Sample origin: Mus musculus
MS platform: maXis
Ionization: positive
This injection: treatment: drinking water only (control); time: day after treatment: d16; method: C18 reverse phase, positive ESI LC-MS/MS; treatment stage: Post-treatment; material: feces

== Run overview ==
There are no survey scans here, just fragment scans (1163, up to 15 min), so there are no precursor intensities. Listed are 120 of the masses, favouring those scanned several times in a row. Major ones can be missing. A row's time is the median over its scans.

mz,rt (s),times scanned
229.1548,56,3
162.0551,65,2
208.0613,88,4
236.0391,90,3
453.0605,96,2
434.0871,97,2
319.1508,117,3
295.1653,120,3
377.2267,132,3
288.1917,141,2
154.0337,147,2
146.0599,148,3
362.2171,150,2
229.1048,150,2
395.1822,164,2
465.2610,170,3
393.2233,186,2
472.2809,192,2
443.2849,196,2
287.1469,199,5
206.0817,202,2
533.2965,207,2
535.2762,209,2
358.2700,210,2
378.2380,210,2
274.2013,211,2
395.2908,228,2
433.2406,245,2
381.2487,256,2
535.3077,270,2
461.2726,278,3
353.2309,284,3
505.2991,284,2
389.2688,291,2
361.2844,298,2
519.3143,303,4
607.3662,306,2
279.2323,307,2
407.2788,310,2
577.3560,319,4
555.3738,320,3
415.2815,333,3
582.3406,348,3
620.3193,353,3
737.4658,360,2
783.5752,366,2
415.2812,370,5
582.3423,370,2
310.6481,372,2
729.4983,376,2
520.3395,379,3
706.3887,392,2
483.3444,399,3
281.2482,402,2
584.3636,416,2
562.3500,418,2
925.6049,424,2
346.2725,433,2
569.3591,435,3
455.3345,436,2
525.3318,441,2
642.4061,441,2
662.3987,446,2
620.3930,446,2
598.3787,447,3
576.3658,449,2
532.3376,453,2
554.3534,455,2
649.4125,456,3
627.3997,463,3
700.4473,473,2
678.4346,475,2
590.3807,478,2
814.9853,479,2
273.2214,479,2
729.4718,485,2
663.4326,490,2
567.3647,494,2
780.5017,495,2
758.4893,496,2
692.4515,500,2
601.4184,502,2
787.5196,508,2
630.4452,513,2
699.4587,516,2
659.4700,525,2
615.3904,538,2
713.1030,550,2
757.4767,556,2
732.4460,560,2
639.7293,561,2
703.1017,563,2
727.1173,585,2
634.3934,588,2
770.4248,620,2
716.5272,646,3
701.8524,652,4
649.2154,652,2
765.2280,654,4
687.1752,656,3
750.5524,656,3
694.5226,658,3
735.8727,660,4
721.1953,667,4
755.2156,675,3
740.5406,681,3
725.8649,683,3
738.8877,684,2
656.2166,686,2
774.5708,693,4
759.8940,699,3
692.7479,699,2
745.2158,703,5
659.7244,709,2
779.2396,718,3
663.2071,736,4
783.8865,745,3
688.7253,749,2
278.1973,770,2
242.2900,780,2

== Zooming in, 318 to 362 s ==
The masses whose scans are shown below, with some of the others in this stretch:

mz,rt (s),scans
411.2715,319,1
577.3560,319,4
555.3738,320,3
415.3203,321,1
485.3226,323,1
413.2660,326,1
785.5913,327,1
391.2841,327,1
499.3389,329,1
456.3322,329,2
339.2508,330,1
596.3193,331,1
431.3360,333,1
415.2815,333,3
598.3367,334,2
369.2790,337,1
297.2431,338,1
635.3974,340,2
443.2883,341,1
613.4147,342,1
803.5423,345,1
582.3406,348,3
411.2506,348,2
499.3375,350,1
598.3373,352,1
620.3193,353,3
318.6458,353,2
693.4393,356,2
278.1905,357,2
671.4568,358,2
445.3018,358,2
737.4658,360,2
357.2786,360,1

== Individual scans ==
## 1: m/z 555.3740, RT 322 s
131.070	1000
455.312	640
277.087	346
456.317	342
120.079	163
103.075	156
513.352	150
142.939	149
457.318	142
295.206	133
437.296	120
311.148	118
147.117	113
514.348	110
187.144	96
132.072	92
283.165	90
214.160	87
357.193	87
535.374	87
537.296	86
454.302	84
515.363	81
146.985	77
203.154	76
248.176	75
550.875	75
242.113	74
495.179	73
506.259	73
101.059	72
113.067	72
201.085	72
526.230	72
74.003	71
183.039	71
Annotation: Tentative composition C40H47N2+. This ion alone may not settle the call. Much of the strong signal is not assigned to this ion.

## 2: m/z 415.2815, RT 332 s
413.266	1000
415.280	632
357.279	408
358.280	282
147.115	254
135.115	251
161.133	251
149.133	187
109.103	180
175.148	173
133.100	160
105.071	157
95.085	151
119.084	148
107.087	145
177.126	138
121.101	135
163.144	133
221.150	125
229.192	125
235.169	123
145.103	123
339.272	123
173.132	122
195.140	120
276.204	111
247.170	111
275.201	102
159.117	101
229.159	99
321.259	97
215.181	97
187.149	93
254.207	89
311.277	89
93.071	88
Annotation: Ion formula C24H40NaO4+; adduct and structure open. Estimated probability 1.00. Class: Steroids and steroid derivatives.
Assigned peaks: m/z 95.085 C7H11+; m/z 105.071 C8H9+; m/z 107.087 C8H11+; m/z 121.101 C9H13+; m/z 133.100 C10H13+; m/z 149.133 C11H17+; m/z 159.117 C12H15+; m/z 161.133 C12H17+; m/z 173.132 C13H17+; m/z 175.148 C13H19+; m/z 187.149 C14H19+; m/z 215.181 C16H23+; m/z 221.150 C12H22NaO2+; m/z 229.159 C16H21O+; m/z 235.169 C15H23O2+; m/z 247.170 C16H23O2+; m/z 275.201 C18H27O2+; m/z 321.259 C24H33+; m/z 357.279 C24H37O2+; m/z 415.280 precursor

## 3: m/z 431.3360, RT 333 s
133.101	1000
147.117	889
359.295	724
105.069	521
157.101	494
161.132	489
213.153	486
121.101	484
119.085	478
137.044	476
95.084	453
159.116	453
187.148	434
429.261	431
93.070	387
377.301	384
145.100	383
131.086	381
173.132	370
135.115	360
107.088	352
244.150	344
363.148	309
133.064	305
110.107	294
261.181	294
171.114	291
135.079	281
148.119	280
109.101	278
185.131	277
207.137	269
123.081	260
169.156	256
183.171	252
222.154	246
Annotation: Small ions: 157.101 C12H13+, 147.117 C11H15+, 133.101 C10H13+, 131.086 C10H11+, 109.101 C8H13+, 93.070 C7H9+.

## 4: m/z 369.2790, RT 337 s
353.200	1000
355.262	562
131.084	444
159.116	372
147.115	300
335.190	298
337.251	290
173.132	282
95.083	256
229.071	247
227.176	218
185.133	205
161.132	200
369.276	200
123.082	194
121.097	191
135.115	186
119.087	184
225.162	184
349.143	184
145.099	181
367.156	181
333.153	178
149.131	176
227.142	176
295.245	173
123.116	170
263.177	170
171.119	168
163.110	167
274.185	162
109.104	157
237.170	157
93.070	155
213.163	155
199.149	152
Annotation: Tentative composition C25H37O2+. Much of the strong signal is not assigned to this ion.

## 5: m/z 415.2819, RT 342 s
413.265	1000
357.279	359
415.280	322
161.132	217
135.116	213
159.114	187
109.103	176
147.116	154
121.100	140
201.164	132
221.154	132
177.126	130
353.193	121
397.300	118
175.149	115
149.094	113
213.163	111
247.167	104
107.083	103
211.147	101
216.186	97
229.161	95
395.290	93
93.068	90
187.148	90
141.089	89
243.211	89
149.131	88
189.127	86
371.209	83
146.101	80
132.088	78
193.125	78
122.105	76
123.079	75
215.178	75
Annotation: Ion formula C24H40NaO4+; adduct and structure open. Estimated probability 0.94. Class: Steroids and steroid derivatives.
Assigned peaks: m/z 123.079 C8H11O+; m/z 135.116 C10H15+; m/z 141.089 C6H14NaO2+; m/z 147.116 C11H15+; m/z 149.094 C8H14NaO+; m/z 161.132 C12H17+; m/z 175.149 C13H19+; m/z 187.148 C14H19+; m/z 189.127 C13H17O+; m/z 201.164 C15H21+; m/z 221.154 C14H21O2+; m/z 243.211 C18H27+; m/z 247.167 C14H24NaO2+; m/z 415.280 precursor

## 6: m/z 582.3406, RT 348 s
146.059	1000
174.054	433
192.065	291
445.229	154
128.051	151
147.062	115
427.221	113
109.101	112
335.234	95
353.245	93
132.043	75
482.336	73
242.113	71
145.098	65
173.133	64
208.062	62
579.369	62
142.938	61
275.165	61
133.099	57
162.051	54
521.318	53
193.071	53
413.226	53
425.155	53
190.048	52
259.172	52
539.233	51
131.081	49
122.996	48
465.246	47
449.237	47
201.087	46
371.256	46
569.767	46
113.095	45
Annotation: Ion C34H48NO7+, likely [M+H]+ of C34H47NO7; structure open. Estimated probability 0.85. Class: Steroids and steroid derivatives. A better scan would help confirm this.
Candidates for C34H47NO7 [M+H]+, with the chance of each: CC(CCC(=O)O)C1CCC2C3C(O)CC4CC(OC(=O)CC5C(=O)Nc6ccccc65)CCC4(C)C3CC(O)C12C (in silico): 0.13; something else: 0.87
Assigned peaks: m/z 109.101 C8H13+; m/z 132.043 C8H6NO+; m/z 146.059 C9H8NO+; m/z 173.133 C13H17+; m/z 174.054 C10H8NO2+; m/z 192.065 C10H10NO3+; m/z 193.071 C7H13O6+; m/z 208.062 C10H10NO4+; m/z 275.165 C17H23O3+; m/z 335.234 C24H31O+; m/z 353.245 C24H33O2+; m/z 371.256 C24H35O3+

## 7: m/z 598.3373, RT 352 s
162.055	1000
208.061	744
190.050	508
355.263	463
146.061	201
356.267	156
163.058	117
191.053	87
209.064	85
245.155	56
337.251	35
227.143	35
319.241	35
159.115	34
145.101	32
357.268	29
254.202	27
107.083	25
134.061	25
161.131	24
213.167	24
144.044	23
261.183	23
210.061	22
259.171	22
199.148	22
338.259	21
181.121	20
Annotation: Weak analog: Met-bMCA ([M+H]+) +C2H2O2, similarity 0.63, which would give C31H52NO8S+.

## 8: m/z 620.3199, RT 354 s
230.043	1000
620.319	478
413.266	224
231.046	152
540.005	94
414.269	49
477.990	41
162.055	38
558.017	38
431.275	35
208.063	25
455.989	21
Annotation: Tentative formulas, best first: C29H51NO11P+ 0.16.

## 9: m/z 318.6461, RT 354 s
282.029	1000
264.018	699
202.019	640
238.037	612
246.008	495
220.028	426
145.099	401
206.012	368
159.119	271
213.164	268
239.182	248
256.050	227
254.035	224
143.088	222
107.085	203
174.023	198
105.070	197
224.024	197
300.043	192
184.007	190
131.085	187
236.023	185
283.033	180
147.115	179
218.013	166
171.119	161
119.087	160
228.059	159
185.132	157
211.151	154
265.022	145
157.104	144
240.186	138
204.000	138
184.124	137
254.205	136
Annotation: Small ions: 107.085 C8H11+, 105.070 C8H9+.

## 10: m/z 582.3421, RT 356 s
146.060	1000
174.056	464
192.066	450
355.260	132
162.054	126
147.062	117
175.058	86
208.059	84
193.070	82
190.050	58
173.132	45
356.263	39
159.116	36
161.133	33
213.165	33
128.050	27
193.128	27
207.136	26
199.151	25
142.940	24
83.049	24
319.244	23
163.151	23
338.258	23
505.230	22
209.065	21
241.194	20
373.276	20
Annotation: Tentative composition C34H48NO7+. A better scan would help confirm this. Estimated probability 0.71.
Assigned peaks: m/z 146.060 C9H8NO+; m/z 162.054 C9H8NO2+; m/z 173.132 C13H17+; m/z 174.056 C10H8NO2+; m/z 190.050 C10H8NO3+; m/z 192.066 C10H10NO3+; m/z 208.059 C10H10NO4+

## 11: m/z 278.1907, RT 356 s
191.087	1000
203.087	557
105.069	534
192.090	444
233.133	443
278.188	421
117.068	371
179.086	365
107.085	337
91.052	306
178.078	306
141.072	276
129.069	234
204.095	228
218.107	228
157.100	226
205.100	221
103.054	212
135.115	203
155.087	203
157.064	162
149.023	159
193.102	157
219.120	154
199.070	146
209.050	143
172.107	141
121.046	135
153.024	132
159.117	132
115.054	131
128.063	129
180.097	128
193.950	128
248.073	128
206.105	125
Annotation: Ion formula C20H24N+; adduct and structure open.

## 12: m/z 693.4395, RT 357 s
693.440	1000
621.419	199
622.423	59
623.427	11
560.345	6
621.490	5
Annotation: Tentative composition C33H66NaO13+. This ion alone may not settle the call. Estimated probability 0.76.

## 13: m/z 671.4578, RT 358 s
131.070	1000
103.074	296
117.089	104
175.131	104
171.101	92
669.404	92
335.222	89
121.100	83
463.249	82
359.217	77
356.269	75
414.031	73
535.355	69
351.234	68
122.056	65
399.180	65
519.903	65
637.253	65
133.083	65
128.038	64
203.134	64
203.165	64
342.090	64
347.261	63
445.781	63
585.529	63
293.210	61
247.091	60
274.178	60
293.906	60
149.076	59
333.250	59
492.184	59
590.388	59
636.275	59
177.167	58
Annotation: Tentative composition C33H67O13+. A better scan would help confirm this. Estimated probability 0.75.
Candidates for C33H66O13 [M+H]+, with the chance of each: CC(O)COC(C)COC(C)COC(C)COC(C)COC(C)COC(C)COC(C)COC(C)COC(C)COCCC(=O)O: 0.11; something else: 0.89
Assigned peaks: m/z 121.100 C9H13+; m/z 131.070 C6H11O3+; m/z 171.101 C9H15O3+; m/z 203.165 C11H23O3+; m/z 293.210 C18H29O3+; m/z 335.222 C20H31O4+; m/z 351.234 C24H31O2+

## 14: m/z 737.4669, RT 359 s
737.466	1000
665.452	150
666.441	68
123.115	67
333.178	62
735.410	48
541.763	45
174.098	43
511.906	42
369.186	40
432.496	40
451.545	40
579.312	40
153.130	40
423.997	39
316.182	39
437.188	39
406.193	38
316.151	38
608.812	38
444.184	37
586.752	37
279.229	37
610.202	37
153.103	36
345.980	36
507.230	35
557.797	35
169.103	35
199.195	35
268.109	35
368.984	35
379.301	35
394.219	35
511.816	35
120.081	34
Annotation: Small ions: 153.103 C8H13N2O+, 120.081 C8H10N+. Often a marker: 120.081 (phenylalanine immonium); isomers are possible.

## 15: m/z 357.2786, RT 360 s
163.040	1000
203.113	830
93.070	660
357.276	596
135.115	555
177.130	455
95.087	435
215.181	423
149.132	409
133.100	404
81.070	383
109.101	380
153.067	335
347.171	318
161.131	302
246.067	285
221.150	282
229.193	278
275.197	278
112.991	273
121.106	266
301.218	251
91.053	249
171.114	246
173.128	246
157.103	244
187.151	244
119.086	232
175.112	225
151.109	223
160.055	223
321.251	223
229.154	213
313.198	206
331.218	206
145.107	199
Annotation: Tentative composition C24H37O2+. Much of the strong signal is not assigned to this ion.

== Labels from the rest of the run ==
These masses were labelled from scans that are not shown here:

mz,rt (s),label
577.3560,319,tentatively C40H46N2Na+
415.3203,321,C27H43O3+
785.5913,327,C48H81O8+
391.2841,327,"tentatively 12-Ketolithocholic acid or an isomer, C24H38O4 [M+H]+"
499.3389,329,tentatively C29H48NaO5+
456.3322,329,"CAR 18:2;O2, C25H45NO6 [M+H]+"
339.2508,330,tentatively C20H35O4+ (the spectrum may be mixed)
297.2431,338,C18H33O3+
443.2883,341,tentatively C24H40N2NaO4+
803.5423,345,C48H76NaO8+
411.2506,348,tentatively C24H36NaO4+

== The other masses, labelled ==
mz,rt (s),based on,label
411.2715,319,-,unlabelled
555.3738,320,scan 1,tentatively C40H47N2+ (the spectrum may be mixed)
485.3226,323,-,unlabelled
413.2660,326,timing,probably [M+Na]+ of the molecule that gives 391.2841 (tentatively 12-Ketolithocholic acid or an isomer)
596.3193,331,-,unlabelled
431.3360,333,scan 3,unlabelled
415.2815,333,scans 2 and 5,C24H40NaO4+
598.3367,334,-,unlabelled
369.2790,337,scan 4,tentatively C25H37O2+ (the spectrum may be mixed)
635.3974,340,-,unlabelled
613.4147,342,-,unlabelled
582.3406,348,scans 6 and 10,probably C34H47NO7 [M+H]+
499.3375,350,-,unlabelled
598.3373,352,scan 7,unlabelled
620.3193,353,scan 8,unlabelled
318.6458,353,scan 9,unlabelled
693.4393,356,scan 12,tentatively C33H66NaO13+
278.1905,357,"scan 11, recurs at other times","probably C20H24N+ (perhaps background, or a peak's tail)"
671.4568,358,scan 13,tentatively C33H67O13+
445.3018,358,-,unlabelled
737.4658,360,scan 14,unlabelled
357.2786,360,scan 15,tentatively C24H37O2+ (the spectrum may be mixed)

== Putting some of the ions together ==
- At 327 s, 2 masses probably come from one molecule, tentatively 12-Ketolithocholic acid or an isomer (C24H38O4): 391.2841 [M+H]+ and 413.2660 [M+Na]+.